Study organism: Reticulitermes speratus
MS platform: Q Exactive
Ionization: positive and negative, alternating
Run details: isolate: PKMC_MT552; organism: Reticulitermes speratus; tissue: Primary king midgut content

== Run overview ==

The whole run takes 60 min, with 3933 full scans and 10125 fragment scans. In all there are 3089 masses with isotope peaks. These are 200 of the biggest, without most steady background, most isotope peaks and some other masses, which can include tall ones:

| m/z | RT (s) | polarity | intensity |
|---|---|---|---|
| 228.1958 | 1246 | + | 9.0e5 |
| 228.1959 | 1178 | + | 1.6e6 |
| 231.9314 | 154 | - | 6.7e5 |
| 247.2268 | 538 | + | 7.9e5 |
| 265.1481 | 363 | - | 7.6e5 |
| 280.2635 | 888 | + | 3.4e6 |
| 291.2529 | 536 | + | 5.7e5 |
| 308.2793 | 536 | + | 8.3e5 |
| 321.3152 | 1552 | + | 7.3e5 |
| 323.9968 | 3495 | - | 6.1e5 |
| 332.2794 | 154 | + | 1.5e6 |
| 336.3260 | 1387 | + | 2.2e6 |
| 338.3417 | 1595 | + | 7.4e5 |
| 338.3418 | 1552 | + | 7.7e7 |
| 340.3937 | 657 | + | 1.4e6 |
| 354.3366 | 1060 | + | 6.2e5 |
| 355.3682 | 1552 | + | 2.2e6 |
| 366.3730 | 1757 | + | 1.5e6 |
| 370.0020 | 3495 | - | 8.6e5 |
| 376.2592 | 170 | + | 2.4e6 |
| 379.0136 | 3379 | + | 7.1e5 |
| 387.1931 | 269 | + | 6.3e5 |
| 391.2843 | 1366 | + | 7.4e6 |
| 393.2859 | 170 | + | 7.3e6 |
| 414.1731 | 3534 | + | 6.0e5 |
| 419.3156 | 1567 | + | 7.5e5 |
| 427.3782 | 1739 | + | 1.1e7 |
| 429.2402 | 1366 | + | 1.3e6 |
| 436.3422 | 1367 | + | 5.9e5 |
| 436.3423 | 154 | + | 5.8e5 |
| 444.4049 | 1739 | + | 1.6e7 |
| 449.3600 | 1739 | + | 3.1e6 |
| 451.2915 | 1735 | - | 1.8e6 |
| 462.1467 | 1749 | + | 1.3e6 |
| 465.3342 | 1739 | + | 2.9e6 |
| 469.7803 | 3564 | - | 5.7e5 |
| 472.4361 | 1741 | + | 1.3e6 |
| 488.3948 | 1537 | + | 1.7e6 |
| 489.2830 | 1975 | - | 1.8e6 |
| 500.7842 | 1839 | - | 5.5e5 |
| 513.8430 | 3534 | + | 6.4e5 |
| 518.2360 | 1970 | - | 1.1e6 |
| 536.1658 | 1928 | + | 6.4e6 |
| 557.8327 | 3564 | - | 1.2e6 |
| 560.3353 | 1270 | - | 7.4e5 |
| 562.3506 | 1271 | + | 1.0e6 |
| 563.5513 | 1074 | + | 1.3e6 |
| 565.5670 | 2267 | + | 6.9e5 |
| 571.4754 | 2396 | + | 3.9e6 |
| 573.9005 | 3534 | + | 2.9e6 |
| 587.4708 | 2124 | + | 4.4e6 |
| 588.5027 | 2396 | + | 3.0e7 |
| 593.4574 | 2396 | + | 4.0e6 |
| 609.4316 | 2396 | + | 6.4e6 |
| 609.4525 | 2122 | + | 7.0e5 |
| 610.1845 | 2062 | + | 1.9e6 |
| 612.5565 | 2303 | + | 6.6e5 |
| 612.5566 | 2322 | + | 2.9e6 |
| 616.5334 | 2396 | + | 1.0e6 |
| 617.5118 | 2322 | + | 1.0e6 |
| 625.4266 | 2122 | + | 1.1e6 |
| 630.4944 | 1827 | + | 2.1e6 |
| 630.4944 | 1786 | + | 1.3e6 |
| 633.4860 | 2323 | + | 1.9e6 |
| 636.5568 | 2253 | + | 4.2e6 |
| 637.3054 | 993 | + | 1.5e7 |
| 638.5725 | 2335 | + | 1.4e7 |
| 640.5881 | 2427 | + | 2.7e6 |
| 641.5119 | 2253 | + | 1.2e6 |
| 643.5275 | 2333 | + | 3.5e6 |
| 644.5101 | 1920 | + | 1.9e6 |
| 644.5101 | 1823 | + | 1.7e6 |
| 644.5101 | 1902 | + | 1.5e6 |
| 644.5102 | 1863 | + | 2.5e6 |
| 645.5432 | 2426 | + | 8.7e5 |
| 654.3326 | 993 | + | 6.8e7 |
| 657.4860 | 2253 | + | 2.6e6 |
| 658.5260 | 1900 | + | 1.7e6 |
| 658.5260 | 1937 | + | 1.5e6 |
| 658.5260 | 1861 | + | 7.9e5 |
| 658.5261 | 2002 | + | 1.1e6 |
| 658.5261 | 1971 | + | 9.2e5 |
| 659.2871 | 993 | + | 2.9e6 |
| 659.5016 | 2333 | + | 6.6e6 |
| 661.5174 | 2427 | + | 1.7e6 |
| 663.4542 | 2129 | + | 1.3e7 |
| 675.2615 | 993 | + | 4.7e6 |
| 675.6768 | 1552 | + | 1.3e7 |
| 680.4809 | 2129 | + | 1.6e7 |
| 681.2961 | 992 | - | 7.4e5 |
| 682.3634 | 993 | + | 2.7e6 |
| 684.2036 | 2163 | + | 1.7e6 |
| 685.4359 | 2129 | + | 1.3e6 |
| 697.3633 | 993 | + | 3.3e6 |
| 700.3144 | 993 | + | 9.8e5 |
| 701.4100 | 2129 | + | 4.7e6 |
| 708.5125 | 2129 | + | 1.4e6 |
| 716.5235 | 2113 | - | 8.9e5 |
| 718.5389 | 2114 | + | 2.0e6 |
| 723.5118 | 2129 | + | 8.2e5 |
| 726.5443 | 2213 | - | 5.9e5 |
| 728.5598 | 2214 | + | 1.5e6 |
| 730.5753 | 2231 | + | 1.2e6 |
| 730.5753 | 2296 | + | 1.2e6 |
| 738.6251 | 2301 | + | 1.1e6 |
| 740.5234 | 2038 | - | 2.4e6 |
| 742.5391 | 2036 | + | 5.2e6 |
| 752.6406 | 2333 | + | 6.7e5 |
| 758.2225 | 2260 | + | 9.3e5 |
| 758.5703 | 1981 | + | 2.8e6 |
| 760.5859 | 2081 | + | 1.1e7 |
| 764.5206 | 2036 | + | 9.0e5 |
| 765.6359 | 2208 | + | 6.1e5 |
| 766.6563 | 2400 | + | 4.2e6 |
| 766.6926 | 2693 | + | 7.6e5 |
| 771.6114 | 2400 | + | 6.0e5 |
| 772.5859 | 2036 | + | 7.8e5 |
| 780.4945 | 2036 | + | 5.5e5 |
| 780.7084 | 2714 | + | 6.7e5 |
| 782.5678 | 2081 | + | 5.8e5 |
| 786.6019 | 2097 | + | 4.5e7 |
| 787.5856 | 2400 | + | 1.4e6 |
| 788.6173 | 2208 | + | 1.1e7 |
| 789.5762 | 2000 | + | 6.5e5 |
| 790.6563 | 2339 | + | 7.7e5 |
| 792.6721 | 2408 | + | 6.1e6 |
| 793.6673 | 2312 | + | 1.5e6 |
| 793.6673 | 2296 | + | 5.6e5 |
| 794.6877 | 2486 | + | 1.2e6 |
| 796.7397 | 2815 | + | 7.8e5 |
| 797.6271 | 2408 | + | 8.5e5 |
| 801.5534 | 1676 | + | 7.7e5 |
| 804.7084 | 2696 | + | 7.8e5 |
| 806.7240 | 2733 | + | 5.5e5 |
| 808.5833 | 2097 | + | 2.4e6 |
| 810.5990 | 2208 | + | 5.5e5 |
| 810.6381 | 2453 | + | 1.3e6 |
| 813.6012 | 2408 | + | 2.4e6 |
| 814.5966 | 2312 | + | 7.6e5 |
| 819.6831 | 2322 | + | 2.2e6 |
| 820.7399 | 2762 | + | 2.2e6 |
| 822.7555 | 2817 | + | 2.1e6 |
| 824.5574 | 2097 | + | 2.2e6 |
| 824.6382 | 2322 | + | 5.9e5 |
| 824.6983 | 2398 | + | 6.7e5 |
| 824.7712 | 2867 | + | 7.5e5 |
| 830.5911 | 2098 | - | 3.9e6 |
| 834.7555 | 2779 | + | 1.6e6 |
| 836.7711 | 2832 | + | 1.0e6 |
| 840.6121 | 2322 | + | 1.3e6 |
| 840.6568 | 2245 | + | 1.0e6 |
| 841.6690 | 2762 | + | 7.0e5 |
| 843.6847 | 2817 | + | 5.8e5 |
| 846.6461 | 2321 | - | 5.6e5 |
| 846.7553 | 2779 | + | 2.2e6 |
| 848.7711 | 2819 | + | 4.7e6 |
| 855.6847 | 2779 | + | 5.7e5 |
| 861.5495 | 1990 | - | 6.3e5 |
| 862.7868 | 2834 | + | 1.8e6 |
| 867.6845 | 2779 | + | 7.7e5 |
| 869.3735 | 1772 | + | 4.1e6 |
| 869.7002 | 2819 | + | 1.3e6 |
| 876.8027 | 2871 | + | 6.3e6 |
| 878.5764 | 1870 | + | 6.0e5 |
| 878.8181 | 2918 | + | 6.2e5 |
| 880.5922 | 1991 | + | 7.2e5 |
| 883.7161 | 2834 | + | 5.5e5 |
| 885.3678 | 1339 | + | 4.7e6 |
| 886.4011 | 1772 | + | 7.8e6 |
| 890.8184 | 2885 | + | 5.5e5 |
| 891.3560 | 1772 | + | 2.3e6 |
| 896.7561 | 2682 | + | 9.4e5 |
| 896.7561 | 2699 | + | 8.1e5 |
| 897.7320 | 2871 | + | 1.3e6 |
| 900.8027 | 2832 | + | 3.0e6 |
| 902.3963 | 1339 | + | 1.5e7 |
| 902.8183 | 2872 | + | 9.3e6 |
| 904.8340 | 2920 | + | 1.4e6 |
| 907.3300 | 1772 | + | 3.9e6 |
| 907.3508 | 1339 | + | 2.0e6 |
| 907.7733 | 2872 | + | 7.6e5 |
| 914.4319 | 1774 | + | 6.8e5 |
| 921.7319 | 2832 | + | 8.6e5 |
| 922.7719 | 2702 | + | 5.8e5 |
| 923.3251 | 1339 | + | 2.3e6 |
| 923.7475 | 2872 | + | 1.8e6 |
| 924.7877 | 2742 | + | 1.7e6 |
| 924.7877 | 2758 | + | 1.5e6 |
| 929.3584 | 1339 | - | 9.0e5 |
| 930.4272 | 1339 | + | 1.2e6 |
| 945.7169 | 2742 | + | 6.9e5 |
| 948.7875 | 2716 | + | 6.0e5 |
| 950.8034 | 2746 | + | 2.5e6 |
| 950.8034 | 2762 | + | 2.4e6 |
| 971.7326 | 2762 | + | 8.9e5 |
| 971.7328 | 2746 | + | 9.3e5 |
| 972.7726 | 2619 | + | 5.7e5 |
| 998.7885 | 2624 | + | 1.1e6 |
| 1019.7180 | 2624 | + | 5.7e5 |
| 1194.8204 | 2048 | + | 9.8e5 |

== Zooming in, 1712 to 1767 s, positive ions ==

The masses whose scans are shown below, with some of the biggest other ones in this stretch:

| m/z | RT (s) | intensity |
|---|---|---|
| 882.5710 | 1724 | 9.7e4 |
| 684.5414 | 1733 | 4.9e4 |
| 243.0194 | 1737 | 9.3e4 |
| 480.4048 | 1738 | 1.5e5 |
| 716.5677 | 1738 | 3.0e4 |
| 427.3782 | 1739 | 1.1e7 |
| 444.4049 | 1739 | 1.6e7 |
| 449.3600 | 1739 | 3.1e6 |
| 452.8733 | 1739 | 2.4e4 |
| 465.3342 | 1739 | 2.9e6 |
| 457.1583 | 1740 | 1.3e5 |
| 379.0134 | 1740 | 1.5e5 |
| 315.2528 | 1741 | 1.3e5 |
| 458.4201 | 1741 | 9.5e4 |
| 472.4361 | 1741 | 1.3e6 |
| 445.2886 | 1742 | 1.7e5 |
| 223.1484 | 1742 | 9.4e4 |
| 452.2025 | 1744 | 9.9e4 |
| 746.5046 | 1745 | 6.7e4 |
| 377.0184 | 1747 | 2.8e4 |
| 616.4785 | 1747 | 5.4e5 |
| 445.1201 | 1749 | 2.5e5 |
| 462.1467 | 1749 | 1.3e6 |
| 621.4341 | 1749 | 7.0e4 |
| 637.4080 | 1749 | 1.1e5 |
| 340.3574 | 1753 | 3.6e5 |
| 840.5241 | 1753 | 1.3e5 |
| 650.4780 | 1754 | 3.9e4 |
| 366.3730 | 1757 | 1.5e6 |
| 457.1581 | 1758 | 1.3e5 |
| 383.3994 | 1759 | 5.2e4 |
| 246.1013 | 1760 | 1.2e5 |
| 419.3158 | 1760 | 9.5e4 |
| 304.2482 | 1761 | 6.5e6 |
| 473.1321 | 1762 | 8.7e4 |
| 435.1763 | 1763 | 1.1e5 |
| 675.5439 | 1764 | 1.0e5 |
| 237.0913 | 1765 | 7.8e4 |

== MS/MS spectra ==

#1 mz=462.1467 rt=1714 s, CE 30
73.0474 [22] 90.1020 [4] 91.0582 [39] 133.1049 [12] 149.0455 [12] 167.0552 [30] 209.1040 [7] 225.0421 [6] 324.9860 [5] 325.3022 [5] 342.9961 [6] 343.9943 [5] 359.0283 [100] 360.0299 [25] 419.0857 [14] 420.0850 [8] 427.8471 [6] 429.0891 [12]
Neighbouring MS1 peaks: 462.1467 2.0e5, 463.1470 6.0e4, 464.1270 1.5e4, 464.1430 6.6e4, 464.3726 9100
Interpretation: Reads as siloxane background ion. (p = 0.95)

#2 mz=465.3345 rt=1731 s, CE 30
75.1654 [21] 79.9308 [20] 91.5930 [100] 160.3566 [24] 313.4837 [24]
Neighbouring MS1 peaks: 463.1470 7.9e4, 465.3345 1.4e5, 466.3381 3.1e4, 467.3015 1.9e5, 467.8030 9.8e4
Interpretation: Composition C26H50KO4+; not identified further. This ion alone may not settle the call. Some main peaks are unassigned, so the spectrum may be mixed.

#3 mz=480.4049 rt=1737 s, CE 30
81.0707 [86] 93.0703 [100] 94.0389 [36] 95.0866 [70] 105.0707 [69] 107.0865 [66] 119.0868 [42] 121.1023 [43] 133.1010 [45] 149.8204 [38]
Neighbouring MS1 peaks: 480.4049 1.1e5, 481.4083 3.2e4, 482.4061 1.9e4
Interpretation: Best ion formula, uncertain: C29H54NO4+. (p = 0.65).
Fragment ions: 81.0707: C6H9+ | 93.0703: C7H9+ | 95.0866: C7H11+ | 105.0707: C8H9+ | 107.0865: C8H11+ | 119.0868: C9H11+ | 121.1023: C9H13+ | 133.1010: C10H13+

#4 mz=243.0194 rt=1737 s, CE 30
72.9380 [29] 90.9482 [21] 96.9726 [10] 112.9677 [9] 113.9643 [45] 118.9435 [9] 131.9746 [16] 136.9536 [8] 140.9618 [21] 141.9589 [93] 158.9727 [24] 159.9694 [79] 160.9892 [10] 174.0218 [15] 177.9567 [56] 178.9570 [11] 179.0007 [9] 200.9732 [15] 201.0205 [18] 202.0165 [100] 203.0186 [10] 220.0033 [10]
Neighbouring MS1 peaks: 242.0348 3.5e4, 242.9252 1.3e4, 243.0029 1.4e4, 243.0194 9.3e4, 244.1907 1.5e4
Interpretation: Reads as inorganic or metal-containing ion. (p = 0.80)

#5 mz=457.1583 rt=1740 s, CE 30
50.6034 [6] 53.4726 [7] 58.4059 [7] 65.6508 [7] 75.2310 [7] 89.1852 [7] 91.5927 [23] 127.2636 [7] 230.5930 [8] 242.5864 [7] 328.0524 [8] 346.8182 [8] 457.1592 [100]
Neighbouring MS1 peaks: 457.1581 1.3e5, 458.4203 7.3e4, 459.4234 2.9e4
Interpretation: Composition C21H26N2NaO8+; not identified further. This ion alone may not settle the call.

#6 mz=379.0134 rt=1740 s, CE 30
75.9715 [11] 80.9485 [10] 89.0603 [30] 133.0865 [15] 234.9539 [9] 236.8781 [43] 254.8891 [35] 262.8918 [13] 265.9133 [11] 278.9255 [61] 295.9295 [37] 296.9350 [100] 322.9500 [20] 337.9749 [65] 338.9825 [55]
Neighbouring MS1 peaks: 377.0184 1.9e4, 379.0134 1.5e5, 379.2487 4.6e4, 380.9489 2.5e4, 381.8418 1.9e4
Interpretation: Reads as inorganic or metal-containing ion. (p = 0.80)

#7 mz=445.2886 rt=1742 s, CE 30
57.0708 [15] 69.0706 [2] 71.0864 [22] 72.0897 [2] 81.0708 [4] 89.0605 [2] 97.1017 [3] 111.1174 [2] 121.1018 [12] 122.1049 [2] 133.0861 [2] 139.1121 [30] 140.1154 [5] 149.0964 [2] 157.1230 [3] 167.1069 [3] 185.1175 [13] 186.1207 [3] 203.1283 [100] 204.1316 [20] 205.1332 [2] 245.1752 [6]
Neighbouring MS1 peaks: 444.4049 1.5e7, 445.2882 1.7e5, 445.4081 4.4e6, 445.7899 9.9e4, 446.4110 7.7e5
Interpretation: No formula scored well. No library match. The spectrum may be mixed.

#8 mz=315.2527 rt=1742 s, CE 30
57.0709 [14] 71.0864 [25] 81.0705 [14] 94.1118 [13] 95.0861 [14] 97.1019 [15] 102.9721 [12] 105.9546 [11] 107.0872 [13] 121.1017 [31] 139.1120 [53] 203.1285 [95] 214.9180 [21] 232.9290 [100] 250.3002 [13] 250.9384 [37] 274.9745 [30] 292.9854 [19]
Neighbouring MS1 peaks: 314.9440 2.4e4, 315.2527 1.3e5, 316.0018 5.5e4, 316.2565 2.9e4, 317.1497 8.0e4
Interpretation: Composition C18H35O4+; not identified further. Some main peaks are unassigned, so the spectrum may be mixed.

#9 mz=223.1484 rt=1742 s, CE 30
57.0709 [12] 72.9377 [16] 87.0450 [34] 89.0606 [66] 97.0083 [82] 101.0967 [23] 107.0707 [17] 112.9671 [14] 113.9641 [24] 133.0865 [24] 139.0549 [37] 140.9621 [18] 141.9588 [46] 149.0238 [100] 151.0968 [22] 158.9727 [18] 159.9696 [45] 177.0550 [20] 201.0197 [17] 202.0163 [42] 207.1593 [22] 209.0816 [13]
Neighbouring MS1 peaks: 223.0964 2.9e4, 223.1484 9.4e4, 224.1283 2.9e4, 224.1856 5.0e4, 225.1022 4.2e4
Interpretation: No formula scored well. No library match.

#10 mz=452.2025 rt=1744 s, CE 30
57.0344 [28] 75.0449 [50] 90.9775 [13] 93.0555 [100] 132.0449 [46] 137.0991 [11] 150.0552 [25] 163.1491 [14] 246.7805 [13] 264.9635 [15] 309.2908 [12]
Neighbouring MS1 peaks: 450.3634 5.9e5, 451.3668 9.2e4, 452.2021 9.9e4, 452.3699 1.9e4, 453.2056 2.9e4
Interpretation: Likely formula C21H26N2O8 ([M+NH4]+, ion C21H30N3O8+). A better scan would help confirm this. (p = 0.88).
Possible structures for C21H26N2O8 [M+NH4]+ (probability): O=C(Nc1ccc(Cc2ccc(NC(=O)OCC(O)CO)cc2)cc1)OCC(O)CO (in silico) 0.17 | O=C(Nc1ccc(Cc2ccc(NC(=O)OC(CO)CO)cc2)cc1)OC(CO)CO 0.05 | not listed 0.78
Fragment ions: 57.0344: C3H5O+ | 75.0449: C3H7O2+ | 93.0555: C3H9O3+ | 132.0449: C8H6NO+ | 150.0552: C8H8NO2+ | 163.1491: C12H19+

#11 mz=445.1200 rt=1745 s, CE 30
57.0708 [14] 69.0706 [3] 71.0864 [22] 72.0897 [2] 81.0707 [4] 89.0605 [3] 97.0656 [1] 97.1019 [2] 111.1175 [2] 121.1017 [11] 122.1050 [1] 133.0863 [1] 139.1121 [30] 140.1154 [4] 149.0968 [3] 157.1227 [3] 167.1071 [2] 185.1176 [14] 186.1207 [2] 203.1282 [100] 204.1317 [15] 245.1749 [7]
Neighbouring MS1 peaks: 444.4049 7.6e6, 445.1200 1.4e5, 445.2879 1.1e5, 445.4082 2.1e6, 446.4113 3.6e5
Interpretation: No formula scored well. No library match. The spectrum may be mixed.

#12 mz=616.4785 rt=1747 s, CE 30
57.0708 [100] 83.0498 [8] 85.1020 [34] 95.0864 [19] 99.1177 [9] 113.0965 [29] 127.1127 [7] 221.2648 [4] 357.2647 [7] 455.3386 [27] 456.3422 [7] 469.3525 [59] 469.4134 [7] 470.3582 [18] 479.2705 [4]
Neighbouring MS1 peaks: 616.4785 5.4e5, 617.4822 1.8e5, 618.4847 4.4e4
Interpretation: Likely formula C34H62O8 ([M+NH4]+, ion C34H66NO8+). (p = 0.98).
Possible structures for C34H62O8 [M+NH4]+ (probability): CCCCCCCC(=O)OCC(COC(=O)CCCCCC)(COC(=O)CCCCCC)COC(=O)CCCCCC (in silico) 0.14 | CCCCCCCC(=O)OCC(COC(=O)CCCCC)(COC(=O)CCCCCC)COC(=O)CCCCCCC 0.06 | not listed 0.80
Fragment ions: 57.0708: C4H9+ | 83.0498: C5H7O+ | 85.1020: C6H13+ | 95.0864: C7H11+ | 99.1177: C7H15+ | 113.0965: C7H13O+ | 127.1127: C8H15O+ | 357.2647: C20H37O5+ | 455.3386: C26H47O6+ (loss of C8H19NO2) | 469.3525: C27H49O6+ (loss of C7H17NO2)

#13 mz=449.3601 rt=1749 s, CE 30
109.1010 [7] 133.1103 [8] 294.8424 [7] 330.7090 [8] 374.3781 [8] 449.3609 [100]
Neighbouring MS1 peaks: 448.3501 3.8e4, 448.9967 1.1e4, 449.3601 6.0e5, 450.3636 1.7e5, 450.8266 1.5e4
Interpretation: This mass peaks at the same time as that of scan 2, and together they fit one molecule, C26H50O4, as [M+K]+ there and [M+Na]+ here. That would make the ion C26H50NaO4+.

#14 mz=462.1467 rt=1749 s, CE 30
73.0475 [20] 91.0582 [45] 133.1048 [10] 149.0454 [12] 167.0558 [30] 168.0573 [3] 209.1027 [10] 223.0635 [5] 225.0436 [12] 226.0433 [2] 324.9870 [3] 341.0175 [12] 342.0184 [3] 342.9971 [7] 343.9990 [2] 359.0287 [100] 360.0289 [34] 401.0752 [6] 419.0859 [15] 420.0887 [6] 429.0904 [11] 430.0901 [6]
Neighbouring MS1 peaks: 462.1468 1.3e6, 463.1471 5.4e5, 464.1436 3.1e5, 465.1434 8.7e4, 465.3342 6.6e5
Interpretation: Reads as siloxane background ion. (p = 0.95)

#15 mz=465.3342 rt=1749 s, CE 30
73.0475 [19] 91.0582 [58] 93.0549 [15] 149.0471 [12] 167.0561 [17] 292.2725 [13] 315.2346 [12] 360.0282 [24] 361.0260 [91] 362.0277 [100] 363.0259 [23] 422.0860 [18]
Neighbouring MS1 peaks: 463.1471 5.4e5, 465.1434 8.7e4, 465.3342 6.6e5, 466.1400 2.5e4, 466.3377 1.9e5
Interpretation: Composition C26H50KO4+; not identified further. This ion alone may not settle the call. Some main peaks are unassigned, so the spectrum may be mixed.

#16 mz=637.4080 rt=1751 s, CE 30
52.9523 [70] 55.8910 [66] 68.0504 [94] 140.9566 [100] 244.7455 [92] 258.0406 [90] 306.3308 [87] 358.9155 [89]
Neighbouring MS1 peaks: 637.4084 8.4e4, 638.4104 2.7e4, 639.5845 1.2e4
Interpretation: Appears at about the same time as scan 12, and together they fit one molecule, C34H62O8, as [M+NH4]+ there and [M+K]+ here. So this ion is probably C34H62KO8+.

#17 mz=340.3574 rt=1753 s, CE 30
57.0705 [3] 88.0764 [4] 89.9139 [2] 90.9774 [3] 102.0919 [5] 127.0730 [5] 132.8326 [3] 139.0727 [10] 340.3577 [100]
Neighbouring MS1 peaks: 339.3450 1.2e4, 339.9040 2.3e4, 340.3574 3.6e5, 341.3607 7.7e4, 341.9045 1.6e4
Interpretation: Best ion formula, uncertain: C22H46NO+. The call may need more than this one scan.

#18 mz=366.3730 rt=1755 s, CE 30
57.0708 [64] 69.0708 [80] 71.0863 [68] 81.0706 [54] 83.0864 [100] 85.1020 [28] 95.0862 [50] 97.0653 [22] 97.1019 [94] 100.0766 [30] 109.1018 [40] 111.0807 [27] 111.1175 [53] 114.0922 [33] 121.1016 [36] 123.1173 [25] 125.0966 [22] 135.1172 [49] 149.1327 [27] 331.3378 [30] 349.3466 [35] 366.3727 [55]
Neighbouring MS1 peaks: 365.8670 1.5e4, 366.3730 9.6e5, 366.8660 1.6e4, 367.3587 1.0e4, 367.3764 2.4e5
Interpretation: Likely formula C24H47NO ([M+H]+, ion C24H48NO+). (p = 0.95).
Fragment ions: 57.0708: C4H9+ | 69.0708: C5H9+ | 71.0863: C5H11+ | 81.0706: C6H9+ | 83.0864: C6H11+ | 85.1020: C6H13+ | 95.0862: C7H11+ | 97.0653: C6H9O+ | 97.1019: C7H13+ | 100.0766: C5H10NO+ | 109.1018: C8H13+ | 111.0807: C7H11O+ | 111.1175: C8H15+ | 114.0922: C6H12NO+ | 121.1016: C9H13+ | 123.1173: C9H15+ | 125.0966: C8H13O+ | 135.1172: C10H15+ | 149.1327: C11H17+ | 331.3378: C24H43+ (loss of H2O + NH3) | 349.3466: C24H45O+ (loss of NH3) | 366.3727: C24H48NO+ (precursor)

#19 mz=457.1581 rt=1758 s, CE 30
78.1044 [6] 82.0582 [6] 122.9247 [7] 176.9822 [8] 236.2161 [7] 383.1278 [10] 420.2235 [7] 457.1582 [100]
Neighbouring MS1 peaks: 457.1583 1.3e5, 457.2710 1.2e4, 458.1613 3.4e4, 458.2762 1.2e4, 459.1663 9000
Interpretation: Composition C21H26N2NaO8+; not identified further. This ion alone may not settle the call.

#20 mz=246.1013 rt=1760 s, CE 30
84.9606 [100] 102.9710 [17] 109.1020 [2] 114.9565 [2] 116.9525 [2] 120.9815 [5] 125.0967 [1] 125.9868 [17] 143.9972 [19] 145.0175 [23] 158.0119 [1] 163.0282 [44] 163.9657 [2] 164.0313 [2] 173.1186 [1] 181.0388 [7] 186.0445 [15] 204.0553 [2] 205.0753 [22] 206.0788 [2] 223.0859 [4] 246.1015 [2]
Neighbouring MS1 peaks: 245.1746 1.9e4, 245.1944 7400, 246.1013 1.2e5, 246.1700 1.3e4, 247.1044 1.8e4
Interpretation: Likely calcium adduct ion: CaC9H20NO4+. (p = 0.85)

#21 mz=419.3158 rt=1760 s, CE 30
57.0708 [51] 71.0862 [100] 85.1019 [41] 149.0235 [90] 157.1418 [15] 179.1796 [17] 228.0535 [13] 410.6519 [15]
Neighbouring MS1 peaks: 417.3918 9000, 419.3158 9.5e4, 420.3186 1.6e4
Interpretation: Likely formula C26H42O4 ([M+H]+, ion C26H43O4+). (p = 0.96).
Fragment ions: 57.0708: C4H9+ | 71.0862: C5H11+ | 85.1019: C6H13+ | 149.0235: C8H5O3+ | 179.1796: C13H23+

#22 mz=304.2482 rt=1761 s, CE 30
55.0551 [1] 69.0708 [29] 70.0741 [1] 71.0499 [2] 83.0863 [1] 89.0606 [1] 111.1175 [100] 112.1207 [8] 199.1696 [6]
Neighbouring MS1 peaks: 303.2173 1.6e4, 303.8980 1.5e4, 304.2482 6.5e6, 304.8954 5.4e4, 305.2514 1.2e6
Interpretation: [M+NH4]+ of C16H30O4, probably 2,2,4-Trimethyl-1,3-pentadienol diisobutyrate, CC(C)C(=O)OCC(C)(C)C(OC(=O)C(C)C)C(C)C. (p = 0.87). Class: Carboxylic acids and derivatives.
Possible structures for C16H30O4 [M+NH4]+ (probability): 2,2,4-Trimethyl-1,3-pentadienol diisobutyrate, CC(C)C(=O)OCC(C)(C)C(OC(=O)C(C)C)C(C)C 0.87 | (3-butanoyloxy-2,2,4-trimethylpentyl) butanoate, CCCC(=O)OCC(C)(C)C(OC(=O)CCC)C(C)C 0.04 | not listed 0.09
Fragment ions: 69.0708: C5H9+ | 111.1175: C8H15+ (loss of C8H19NO4) | 199.1696: C12H23O2+ (loss of C4H11NO2)

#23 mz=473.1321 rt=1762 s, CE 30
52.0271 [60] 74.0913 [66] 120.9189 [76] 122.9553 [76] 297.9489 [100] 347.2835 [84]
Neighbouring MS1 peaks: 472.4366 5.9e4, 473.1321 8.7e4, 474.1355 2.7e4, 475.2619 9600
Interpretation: Composition C21H26KN2O8+; not identified further. This ion alone may not settle the call. Some main peaks are unassigned, so the spectrum may be mixed.

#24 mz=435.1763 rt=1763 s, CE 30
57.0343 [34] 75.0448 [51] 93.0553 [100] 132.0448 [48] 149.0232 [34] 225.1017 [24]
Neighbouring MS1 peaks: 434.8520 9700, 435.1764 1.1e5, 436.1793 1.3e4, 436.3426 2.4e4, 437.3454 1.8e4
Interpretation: Composition C21H27N2O8+; not identified further. This ion alone may not settle the call. (p = 0.93).
Fragment ions: 57.0343: C3H5O+ | 75.0448: C3H7O2+ | 93.0553: C3H9O3+ | 132.0448: C8H6NO+ | 149.0232: C8H5O3+

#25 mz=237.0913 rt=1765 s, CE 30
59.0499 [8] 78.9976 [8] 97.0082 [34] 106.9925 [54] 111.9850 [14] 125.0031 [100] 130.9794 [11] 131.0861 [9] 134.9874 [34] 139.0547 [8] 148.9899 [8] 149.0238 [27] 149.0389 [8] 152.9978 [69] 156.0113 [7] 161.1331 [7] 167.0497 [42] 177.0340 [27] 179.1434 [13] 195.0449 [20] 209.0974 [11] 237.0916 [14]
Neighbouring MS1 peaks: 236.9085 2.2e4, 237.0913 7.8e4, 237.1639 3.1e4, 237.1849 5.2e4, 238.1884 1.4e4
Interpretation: No formula scored well. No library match. The spectrum may be mixed.

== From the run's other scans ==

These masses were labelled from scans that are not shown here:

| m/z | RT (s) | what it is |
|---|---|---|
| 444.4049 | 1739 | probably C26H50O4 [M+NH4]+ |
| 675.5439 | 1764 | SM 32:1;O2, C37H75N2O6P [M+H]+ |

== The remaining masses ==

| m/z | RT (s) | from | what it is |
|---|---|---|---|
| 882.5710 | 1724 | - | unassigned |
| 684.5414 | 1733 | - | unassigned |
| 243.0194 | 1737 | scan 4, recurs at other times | probably an inorganic or metal-containing ion (perhaps background, or a peak's tail) |
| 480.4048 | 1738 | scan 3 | tentatively C29H54NO4+ |
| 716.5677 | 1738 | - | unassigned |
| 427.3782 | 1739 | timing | probably [M+H]+ of the molecule that gives 444.4049 (C26H50O4) |
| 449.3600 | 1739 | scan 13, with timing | probably [M+Na]+ of the molecule that gives 444.4049 (C26H50O4) |
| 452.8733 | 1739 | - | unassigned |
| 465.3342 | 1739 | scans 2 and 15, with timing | probably [M+K]+ of the molecule that gives 444.4049 (C26H50O4) |
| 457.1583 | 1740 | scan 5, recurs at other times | probably C21H26N2NaO8+ (perhaps background, or a peak's tail) |
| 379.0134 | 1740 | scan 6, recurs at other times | probably an inorganic or metal-containing ion (perhaps background, or a peak's tail) |
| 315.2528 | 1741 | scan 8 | probably C18H35O4+ (the spectrum may be mixed) |
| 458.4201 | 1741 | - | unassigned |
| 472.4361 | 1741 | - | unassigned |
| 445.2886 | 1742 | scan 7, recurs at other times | unassigned (perhaps background, or a peak's tail) |
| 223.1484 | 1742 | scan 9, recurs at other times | unassigned (perhaps background, or a peak's tail) |
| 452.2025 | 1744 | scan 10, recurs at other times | probably C21H26N2O8 [M+NH4]+ (perhaps background, or a peak's tail) |
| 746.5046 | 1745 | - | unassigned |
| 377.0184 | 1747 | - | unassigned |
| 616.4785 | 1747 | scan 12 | probably C34H62O8 [M+NH4]+ |
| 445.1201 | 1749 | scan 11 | unassigned |
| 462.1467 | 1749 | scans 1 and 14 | probably a siloxane background ion |
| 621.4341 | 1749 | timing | probably [M+Na]+ of the molecule that gives 616.4785 (C34H62O8) |
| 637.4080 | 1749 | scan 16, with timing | probably [M+K]+ of the molecule that gives 616.4785 (C34H62O8) |
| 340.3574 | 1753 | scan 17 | tentatively C22H46NO+ |
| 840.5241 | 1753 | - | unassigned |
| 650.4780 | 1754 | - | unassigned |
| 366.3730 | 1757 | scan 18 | probably C24H47NO [M+H]+ |
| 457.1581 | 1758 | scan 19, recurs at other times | probably C21H26N2NaO8+ (perhaps background, or a peak's tail) |
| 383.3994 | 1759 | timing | probably [M+NH4]+ of the molecule that gives 366.3730 (C24H47NO) |
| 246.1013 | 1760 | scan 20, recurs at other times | probably a calcium adduct ion (perhaps background, or a peak's tail) |
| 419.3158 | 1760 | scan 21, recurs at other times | probably C26H42O4 [M+H]+ (perhaps background, or a peak's tail) |
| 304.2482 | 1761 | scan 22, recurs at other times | likely 2,2,4-Trimethyl-1,3-pentadienol diisobutyrate, C16H30O4 [M+NH4]+, usually a lab contaminant (perhaps background, or a peak's tail) |
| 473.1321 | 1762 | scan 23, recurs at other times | probably C21H26KN2O8+ (the spectrum may be mixed) (perhaps background, or a peak's tail) |
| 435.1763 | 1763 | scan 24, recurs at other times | probably C21H27N2O8+ (perhaps background, or a peak's tail) |
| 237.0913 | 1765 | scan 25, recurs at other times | unassigned (perhaps background, or a peak's tail) |

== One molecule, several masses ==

- At 1739 s, 4 masses probably come from one molecule, C26H50O4: 444.4049 [M+NH4]+, 427.3782 [M+H]+, 449.3600 [M+Na]+ and 465.3342 [M+K]+.
- At 1747 s, 3 masses probably come from one molecule, C34H62O8: 616.4785 [M+NH4]+, 621.4341 [M+Na]+ and 637.4080 [M+K]+.
- At 1757 s, 2 masses probably come from one molecule, C24H47NO: 366.3730 [M+H]+ and 383.3994 [M+NH4]+.